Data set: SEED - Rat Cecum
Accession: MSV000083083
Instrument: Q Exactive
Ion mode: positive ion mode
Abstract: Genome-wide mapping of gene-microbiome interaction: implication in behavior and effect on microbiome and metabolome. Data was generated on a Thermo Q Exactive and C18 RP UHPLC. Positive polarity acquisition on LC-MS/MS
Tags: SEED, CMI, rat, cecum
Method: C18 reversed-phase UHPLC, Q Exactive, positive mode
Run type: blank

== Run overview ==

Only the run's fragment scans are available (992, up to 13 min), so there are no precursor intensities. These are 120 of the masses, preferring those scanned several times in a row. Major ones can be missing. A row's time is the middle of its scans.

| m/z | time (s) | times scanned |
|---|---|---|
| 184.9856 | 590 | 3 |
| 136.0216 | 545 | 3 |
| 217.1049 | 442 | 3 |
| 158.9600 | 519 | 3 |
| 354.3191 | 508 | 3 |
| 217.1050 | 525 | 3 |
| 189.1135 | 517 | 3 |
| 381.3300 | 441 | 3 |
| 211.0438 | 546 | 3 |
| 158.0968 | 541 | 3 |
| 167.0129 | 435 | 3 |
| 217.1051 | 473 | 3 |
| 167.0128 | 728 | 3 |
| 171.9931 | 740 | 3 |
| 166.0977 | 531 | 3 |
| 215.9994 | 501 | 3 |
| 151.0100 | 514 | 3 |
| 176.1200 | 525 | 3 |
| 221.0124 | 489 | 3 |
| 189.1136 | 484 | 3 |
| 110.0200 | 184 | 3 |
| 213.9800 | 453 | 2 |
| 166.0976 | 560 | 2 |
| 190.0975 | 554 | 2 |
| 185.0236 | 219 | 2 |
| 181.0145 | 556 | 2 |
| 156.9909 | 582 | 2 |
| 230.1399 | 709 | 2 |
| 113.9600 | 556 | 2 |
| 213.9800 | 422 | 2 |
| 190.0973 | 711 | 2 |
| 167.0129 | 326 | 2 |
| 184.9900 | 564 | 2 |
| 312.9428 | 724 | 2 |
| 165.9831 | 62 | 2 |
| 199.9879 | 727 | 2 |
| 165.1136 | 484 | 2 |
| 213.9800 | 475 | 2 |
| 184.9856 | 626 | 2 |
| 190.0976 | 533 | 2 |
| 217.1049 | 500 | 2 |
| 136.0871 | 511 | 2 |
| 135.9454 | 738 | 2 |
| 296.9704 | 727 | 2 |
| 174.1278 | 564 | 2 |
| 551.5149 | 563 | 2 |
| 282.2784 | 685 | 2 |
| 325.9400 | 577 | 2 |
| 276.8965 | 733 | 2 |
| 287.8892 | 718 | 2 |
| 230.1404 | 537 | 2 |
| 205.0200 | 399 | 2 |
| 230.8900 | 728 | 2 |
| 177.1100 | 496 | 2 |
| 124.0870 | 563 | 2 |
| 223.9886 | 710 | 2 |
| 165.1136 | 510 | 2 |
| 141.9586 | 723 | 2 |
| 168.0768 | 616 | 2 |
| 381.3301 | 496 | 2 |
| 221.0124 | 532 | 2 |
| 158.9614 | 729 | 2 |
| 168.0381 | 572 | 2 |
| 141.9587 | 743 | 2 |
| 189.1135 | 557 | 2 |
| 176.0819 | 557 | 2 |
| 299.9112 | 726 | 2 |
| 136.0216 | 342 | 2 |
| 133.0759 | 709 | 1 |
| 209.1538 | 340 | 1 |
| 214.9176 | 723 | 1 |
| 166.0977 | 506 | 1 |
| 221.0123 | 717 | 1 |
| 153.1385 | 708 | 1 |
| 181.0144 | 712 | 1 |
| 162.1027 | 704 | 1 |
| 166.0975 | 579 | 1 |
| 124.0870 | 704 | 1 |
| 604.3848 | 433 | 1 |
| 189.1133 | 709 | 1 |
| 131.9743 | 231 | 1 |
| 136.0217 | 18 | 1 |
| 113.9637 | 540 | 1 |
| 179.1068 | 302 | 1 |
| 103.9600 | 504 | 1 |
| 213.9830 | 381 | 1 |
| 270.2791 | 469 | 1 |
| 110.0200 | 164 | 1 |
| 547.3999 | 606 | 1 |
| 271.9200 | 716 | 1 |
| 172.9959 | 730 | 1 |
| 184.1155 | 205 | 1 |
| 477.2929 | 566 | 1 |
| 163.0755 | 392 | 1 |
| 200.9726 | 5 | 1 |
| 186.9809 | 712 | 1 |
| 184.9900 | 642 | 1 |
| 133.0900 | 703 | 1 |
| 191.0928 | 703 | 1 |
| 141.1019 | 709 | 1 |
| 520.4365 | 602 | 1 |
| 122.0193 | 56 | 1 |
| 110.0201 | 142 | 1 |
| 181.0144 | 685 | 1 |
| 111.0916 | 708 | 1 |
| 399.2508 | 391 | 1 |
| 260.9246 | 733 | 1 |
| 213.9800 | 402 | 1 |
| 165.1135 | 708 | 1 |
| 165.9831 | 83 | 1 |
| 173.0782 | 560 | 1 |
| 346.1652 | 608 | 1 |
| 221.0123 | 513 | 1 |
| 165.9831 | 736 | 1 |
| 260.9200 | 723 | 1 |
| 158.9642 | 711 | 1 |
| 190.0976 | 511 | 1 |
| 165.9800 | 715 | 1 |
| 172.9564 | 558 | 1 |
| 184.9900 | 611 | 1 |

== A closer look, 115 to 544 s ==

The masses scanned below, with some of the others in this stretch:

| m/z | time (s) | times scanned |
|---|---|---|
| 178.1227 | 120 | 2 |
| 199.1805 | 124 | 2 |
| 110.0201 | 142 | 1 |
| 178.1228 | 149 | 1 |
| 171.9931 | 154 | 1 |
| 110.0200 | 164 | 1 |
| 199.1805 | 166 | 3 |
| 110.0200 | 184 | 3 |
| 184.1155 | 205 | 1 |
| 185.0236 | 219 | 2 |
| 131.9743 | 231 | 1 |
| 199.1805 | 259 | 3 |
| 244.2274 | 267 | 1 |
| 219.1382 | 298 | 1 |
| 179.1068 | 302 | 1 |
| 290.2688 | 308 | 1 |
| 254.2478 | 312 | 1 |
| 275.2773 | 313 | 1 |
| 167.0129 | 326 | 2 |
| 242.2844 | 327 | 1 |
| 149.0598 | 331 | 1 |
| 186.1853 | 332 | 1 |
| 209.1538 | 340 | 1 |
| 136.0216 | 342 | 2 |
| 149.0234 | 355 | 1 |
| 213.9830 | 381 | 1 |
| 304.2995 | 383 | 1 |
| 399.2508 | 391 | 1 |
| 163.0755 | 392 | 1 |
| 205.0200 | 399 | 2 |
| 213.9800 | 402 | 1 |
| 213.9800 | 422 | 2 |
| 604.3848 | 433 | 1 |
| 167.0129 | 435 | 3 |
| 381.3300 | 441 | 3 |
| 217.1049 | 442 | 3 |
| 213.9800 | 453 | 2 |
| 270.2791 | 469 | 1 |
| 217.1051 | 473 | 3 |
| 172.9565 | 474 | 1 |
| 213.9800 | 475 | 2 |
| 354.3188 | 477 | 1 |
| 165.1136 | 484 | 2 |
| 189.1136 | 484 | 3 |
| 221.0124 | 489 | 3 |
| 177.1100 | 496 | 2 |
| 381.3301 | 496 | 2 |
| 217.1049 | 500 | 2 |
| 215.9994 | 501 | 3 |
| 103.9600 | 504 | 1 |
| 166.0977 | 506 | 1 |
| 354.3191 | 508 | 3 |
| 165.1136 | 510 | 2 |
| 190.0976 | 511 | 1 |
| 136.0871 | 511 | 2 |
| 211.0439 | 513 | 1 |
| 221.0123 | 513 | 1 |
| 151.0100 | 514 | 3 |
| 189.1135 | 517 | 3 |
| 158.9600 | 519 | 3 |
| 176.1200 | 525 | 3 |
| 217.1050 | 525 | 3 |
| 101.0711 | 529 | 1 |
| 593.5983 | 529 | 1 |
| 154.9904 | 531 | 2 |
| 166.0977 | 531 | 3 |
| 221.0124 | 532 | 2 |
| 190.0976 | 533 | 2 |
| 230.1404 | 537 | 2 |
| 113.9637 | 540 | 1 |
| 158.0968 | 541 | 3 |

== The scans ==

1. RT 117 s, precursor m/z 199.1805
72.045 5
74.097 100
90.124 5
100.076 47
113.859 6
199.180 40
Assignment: Ion C11H23N2O+, likely [M+H]+ of C11H22N2O; structure open. Class: Organic carbonic acids and derivatives.
Peaks:
- 199.180 = C11H23N2O+ (precursor)
- 100.076 = C5H10NO+ (C6H13N lost)
- 74.097 = C4H12N+
- 72.045 = C3H6NO+
Ranked candidates for C11H22N2O [M+H]+:
- 3-cyclohexyl-1,1-diethylurea, CCN(CC)C(=O)NC1CCCCC1: 0.20
- other: 0.80

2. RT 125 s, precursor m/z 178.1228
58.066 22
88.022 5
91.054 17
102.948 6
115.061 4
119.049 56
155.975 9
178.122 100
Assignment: Composition C11H16NO+; not identified further.
Peaks:
- 178.122 = C11H16NO+ (precursor)
- 119.049 = C8H7O+ (C3H9N lost)
- 91.054 = C7H7+ (C4H9NO lost)
- 58.066 = C3H8N+
Ranked candidates for C11H16NO [M]+:
- (3-formylphenyl)methyl-trimethylazanium, C[N+](C)(C)Cc1cccc(C=O)c1: 0.17
- (2-formylphenyl)methyl-trimethylazanium, C[N+](C)(C)Cc1ccccc1C=O: 0.17
- trimethyl(phenacyl)azanium, C[N+](C)(C)CC(=O)c1ccccc1: 0.16
- (4-formylphenyl)methyl-trimethylazanium, C[N+](C)(C)Cc1ccc(C=O)cc1: 0.04
- other: 0.46

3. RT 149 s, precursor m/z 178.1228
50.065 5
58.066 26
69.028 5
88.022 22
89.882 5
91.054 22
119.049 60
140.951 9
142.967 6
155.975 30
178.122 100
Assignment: Composition C11H16NO+; not identified further.
Peaks:
- 178.122 = C11H16NO+ (precursor)
- 119.049 = C8H7O+ (C3H9N lost)
- 91.054 = C7H7+ (C4H9NO lost)
- 58.066 = C3H8N+
Ranked candidates for C11H16NO [M]+:
- trimethyl(phenacyl)azanium, C[N+](C)(C)CC(=O)c1ccccc1: 0.23
- (3-formylphenyl)methyl-trimethylazanium, C[N+](C)(C)Cc1cccc(C=O)c1: 0.18
- (2-formylphenyl)methyl-trimethylazanium, C[N+](C)(C)Cc1ccccc1C=O: 0.17
- (4-formylphenyl)methyl-trimethylazanium, C[N+](C)(C)Cc1ccc(C=O)cc1: 0.04
- other: 0.38

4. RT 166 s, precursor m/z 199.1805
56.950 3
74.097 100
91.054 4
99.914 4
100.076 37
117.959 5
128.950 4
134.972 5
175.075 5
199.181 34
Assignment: Ion C11H23N2O+, likely [M+H]+ of C11H22N2O; structure open. Class: Organic carbonic acids and derivatives.
Peaks:
- 199.181 = C11H23N2O+ (precursor)
- 100.076 = C5H10NO+ (C6H13N lost)
- 91.054 = C7H7+
- 74.097 = C4H12N+
Ranked candidates for C11H22N2O [M+H]+:
- 3-cyclohexyl-1,1-diethylurea, CCN(CC)C(=O)NC1CCCCC1: 0.20
- other: 0.80

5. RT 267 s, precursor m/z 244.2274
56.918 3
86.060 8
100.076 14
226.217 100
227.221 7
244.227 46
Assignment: Ion C14H30NO2+, likely [M+H]+ of C14H29NO2; structure open.
Peaks:
- 244.227 = C14H30NO2+ (precursor)
- 226.217 = C14H28NO+ (H2O lost)
- 100.076 = C5H10NO+
- 86.060 = C4H8NO+

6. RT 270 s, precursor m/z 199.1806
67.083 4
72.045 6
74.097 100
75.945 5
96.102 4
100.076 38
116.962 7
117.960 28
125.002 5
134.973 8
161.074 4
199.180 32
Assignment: Ion C11H23N2O+, likely [M+H]+ of C11H22N2O; structure open. Class: Organic carbonic acids and derivatives. A better scan would help confirm this.
Peaks:
- 199.180 = C11H23N2O+ (precursor)
- 100.076 = C5H10NO+ (C6H13N lost)
- 74.097 = C4H12N+
- 72.045 = C3H6NO+
Ranked candidates for C11H22N2O [M+H]+:
- 3-cyclohexyl-1,1-diethylurea, CCN(CC)C(=O)NC1CCCCC1: 0.18
- other: 0.82

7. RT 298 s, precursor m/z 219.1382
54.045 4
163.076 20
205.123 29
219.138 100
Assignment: Composition C14H19O2+; not identified further.
Peaks:
- 219.138 = C14H19O2+ (precursor)
- 205.123 = C13H17O2+ (CH2 lost)
- 163.076 = C10H11O2+ (C4H8 lost)

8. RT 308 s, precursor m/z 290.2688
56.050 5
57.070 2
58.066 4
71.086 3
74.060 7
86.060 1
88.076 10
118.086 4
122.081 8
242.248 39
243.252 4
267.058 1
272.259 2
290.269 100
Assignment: Ion C16H36NO3+, likely [M+H]+ of C16H35NO3; structure open. Class: Organonitrogen compounds.
Peaks:
- 290.269 = C16H36NO3+ (precursor)
- 272.259 = C16H34NO2+ (H2O lost)
- 242.248 = C15H32NO+ (CH4O2 lost)
- 122.081 = C4H12NO3+
- 118.086 = C5H12NO2+
- 88.076 = C4H10NO+
- 74.060 = C3H8NO+
- 71.086 = C5H11+
- 58.066 = C3H8N+
- 57.070 = C4H9+
- 56.050 = C3H6N+
Ranked candidates for C16H35NO3 [M+H]+:
- N,N-bis(2-hydroxyethyl)dodecan-1-amine oxide, CCCCCCCCCCCC[N+]([O-])(CCO)CCO: 0.49
- other: 0.51

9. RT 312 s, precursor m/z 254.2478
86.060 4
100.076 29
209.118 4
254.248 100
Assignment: Composition C16H32NO+; not identified further.
Peaks:
- 254.248 = C16H32NO+ (precursor)
- 100.076 = C5H10NO+
- 86.060 = C4H8NO+

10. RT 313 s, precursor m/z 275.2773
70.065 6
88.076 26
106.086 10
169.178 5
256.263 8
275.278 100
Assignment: Composition C16H36NO2+; not identified further. What was isolated is the M+1 isotope of that ion.

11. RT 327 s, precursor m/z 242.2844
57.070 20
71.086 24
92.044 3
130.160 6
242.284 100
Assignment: Composition C16H36N+; not identified further. Class: Organonitrogen compounds.
Peaks:
- 242.284 = C16H36N+ (precursor)
- 130.160 = C8H20N+
- 71.086 = C5H11+
- 57.070 = C4H9+

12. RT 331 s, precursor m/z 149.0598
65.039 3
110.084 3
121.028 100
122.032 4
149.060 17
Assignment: Composition C9H9O2+; not identified further.
Peaks:
- 149.060 = C9H9O2+ (precursor)
- 121.028 = C7H5O2+ (C2H4 lost)

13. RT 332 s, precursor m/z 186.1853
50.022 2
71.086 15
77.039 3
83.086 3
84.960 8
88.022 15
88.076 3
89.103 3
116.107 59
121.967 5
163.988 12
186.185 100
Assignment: Ion C11H24NO+, likely [M+H]+ of C11H23NO; structure open.
Peaks:
- 186.185 = C11H24NO+ (precursor)
- 116.107 = C6H14NO+ (C5H10 lost)
- 88.076 = C4H10NO+ (C7H14 lost)
- 83.086 = C6H11+
- 71.086 = C5H11+
Ranked candidates for C11H23NO [M+H]+:
- CCC(C)CNC(=O)C(C)C(C)C (in silico): 0.12
- N-[(2S)-2-methylbutyl]hexanamide, CCCCCC(=O)NCC(C)CC: 0.08
- 3-methyl-N-(2-methylbutyl)pentanamide, CCC(C)CNC(=O)CC(C)CC: 0.08
- N-pentylhexanamide, CCCCCNC(=O)CCCCC: 0.07
- other: 0.65

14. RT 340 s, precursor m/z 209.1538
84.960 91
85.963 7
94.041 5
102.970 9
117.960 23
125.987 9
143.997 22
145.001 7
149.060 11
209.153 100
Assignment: Tentative composition C13H21O2+. The call may need more than this one scan. Much of the strong signal is not assigned to this ion.

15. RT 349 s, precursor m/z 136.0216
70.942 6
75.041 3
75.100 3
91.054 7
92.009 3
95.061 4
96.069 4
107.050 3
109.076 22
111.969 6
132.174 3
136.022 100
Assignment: Unassigned.

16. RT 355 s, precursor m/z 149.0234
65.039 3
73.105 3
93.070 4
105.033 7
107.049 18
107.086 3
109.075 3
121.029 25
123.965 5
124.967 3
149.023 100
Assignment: Tentative composition C8H5O3+. A better scan would help confirm this.

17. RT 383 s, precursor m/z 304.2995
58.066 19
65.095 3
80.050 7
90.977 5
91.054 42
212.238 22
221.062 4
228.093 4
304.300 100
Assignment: Benzododecinium, CCCCCCCCCCCC[N+](C)(C)Cc1ccccc1 or a close isomer (C21H38N, [M]+).
Peaks:
- 304.300 = C21H38N+ (precursor)
- 212.238 = C14H30N+ (C7H8 lost)
- 91.054 = C7H7+
- 80.050 = C5H6N+
- 58.066 = C3H8N+

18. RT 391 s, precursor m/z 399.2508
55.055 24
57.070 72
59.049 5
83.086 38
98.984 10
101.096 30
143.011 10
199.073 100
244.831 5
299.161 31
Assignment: Tri(butoxyethyl)phosphate, CCCCOCCOP(=O)(OCCOCCCC)OCCOCCCC; C18H39O7P, [M+H]+. No standard was run.
Peaks:
- 299.161 = C12H28O6P+ (piece *OP(=O)(OCCOCCCC)OCCOCCCC)
- 199.073 = C6H16O5P+
- 143.011 = C2H8O5P+
- 101.096 = C6H13O+ (piece *CCOCCCC)
- 98.984 = H4O4P+
- 83.086 = C6H11+
- 59.049 = C3H7O+
- 57.070 = C4H9+ (piece *CCCC)
- 55.055 = C4H7+
Ranked candidates for C18H39O7P [M+H]+:
- Tri(butoxyethyl)phosphate, CCCCOCCOP(=O)(OCCOCCCC)OCCOCCCC: 0.97
- other: 0.03

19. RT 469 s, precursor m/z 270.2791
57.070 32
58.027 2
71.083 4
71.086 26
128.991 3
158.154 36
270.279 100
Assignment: Ion C17H36NO+, likely [M+H]+ of C17H35NO; structure open.
Peaks:
- 270.279 = C17H36NO+ (precursor)
- 158.154 = C9H20NO+
- 71.086 = C5H11+
- 57.070 = C4H9+
Ranked candidates for C17H35NO [M+H]+:
- N,N-bis(2-ethylhexyl)formamide, CCCCC(CC)CN(C=O)CC(CC)CCCC: 0.28
- N,N-dioctylformamide, CCCCCCCCN(C=O)CCCCCCCC: 0.06
- N-octylnonanamide, CCCCCCCCNC(=O)CCCCCCCC: 0.04
- other: 0.62

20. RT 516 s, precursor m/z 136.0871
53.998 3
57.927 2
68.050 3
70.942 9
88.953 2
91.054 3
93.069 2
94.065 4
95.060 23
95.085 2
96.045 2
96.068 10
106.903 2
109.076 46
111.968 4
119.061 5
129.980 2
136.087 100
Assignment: Composition C7H10N3+; not identified further. A better scan would help confirm this.
Peaks:
- 136.087 = C7H10N3+ (precursor)
- 119.061 = C7H7N2+ (NH3 lost)
- 109.076 = C6H9N2+ (HCN lost)
- 95.060 = C5H7N2+ (C2H3N lost)
- 94.065 = C6H8N+ (CH2N2 lost)
- 68.050 = C4H6N+ (C3H4N2 lost)

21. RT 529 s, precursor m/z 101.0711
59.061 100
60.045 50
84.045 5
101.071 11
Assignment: Composition C4H9N2O+; not identified further.
Peaks:
- 101.071 = C4H9N2O+ (precursor)
- 84.045 = C4H6NO+ (NH3 lost)
- 60.045 = C2H6NO+ (C2H3N lost)
- 59.061 = C2H7N2+ (C2H2O lost)

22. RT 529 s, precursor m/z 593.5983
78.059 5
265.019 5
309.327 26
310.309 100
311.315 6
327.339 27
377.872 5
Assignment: [M+H]+ of C38H76N2O2; probably CCCCCCCCCCCCCCCCCC(=O)NCCNC(=O)CCCCCCCCCCCCCCCCC or a near isomer.
Peaks:
- 310.309 = C20H40NO+
- 309.327 = C20H41N2+

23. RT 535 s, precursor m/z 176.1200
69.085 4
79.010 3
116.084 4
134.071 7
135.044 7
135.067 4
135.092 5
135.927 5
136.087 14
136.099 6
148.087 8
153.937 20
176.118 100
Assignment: Ion C10H14N3+, likely [M+H]+ of C10H13N3; structure open.

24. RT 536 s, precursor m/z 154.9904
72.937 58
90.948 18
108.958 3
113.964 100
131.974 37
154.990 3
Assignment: Likely inorganic or metal-containing ion.

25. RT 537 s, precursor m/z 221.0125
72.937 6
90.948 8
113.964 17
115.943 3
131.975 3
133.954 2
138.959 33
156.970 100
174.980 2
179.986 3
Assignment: Likely inorganic or metal-containing ion.

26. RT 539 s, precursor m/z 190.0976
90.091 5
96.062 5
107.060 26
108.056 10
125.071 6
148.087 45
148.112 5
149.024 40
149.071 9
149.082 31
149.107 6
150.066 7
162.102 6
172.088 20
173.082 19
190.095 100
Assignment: Mass differences fit H2O to 172.088, CO to 162.102, C2H2O to 148.087.

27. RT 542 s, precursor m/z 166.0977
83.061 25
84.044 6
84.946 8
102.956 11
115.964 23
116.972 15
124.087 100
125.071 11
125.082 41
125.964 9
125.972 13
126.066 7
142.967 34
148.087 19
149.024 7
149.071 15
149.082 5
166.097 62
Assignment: Ion C8H12N3O+, likely [M+H]+ of C8H11N3O; structure open.
Peaks:
- 166.097 = C8H12N3O+ (precursor)
- 149.071 = C8H9N2O+ (NH3 lost)
- 148.087 = C8H10N3+ (H2O lost)
- 126.066 = C5H8N3O+ (C3H4 lost)
- 125.071 = C6H9N2O+ (C2H3N lost)
- 124.087 = C6H10N3+ (C2H2O lost)
- 84.044 = C4H6NO+ (C4H6N2 lost)
- 83.061 = C4H7N2+ (C4H5NO lost)

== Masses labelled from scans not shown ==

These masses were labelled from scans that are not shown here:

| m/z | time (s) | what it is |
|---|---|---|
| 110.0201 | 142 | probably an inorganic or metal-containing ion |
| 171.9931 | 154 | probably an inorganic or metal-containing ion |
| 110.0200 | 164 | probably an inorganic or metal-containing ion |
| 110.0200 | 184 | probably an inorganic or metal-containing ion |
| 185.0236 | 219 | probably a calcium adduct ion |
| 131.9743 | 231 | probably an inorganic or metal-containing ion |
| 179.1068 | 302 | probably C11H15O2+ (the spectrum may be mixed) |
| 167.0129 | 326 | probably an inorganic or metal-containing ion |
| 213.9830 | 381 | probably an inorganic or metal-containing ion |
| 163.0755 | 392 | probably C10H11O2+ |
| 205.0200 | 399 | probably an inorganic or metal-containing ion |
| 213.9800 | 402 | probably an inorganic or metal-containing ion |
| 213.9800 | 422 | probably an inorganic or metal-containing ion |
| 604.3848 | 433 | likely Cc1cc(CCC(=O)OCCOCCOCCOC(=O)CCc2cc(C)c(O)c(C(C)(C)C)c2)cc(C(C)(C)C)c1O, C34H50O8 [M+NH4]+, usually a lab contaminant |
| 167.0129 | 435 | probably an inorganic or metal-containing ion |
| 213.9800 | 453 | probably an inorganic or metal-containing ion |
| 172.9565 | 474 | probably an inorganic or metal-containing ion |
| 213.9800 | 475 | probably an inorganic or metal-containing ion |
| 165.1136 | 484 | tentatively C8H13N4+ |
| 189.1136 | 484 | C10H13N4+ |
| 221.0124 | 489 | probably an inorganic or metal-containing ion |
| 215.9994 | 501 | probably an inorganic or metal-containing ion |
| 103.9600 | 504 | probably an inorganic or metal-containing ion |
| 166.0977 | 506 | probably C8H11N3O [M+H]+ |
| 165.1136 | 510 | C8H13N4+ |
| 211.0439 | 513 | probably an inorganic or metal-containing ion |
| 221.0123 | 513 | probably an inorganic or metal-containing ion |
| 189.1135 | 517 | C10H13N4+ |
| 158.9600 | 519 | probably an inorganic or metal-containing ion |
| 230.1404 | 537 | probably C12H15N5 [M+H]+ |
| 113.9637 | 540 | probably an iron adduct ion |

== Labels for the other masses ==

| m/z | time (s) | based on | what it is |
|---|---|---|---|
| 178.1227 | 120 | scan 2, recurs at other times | C11H16NO+ (perhaps background, or a peak's tail) |
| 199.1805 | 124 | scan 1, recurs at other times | probably C11H22N2O [M+H]+ (perhaps background, or a peak's tail) |
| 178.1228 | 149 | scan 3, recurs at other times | C11H16NO+ (perhaps background, or a peak's tail) |
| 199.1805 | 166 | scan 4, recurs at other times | probably C11H22N2O [M+H]+ (perhaps background, or a peak's tail) |
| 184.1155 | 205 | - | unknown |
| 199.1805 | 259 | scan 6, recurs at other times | probably C11H22N2O [M+H]+ (perhaps background, or a peak's tail) |
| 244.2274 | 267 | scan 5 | probably C14H29NO2 [M+H]+ |
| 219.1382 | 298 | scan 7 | C14H19O2+ |
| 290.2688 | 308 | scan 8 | probably C16H35NO3 [M+H]+ |
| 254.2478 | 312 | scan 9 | C16H32NO+ |
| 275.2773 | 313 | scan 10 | perhaps an isotope peak of C16H36NO2+ |
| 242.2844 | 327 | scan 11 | C16H36N+ |
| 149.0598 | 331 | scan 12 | C9H9O2+ |
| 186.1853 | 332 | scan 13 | probably C11H23NO [M+H]+ |
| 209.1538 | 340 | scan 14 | tentatively C13H21O2+ (the spectrum may be mixed) |
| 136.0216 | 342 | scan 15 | unknown |
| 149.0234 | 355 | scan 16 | tentatively C8H5O3+ |
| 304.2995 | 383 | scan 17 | Benzododecinium or an isomer, C21H38N [M]+, usually a lab contaminant |
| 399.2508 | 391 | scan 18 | Tri(butoxyethyl)phosphate, C18H39O7P [M+H]+, usually a lab contaminant |
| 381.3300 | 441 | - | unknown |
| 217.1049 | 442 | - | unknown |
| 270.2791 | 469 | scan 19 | probably C17H35NO [M+H]+ |
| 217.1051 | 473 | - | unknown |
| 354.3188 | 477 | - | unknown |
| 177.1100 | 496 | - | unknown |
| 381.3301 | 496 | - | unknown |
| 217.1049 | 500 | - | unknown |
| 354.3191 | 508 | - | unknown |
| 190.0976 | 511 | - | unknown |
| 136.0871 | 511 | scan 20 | probably C7H10N3+ |
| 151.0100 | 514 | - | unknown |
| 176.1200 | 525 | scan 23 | probably C10H13N3 [M+H]+ |
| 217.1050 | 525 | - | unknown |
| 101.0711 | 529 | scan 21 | C4H9N2O+ |
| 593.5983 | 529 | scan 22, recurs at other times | likely CCCCCCCCCCCCCCCCCC(=O)NCCNC(=O)CCCCCCCCCCCCCCCCC or an isomer, C38H76N2O2 [M+H]+, usually a lab contaminant (perhaps background, or a peak's tail) |
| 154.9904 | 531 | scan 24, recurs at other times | probably an inorganic or metal-containing ion (perhaps background, or a peak's tail) |
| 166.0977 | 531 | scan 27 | probably C8H11N3O [M+H]+ |
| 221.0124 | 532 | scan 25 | probably an inorganic or metal-containing ion |
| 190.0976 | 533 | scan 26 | unknown |
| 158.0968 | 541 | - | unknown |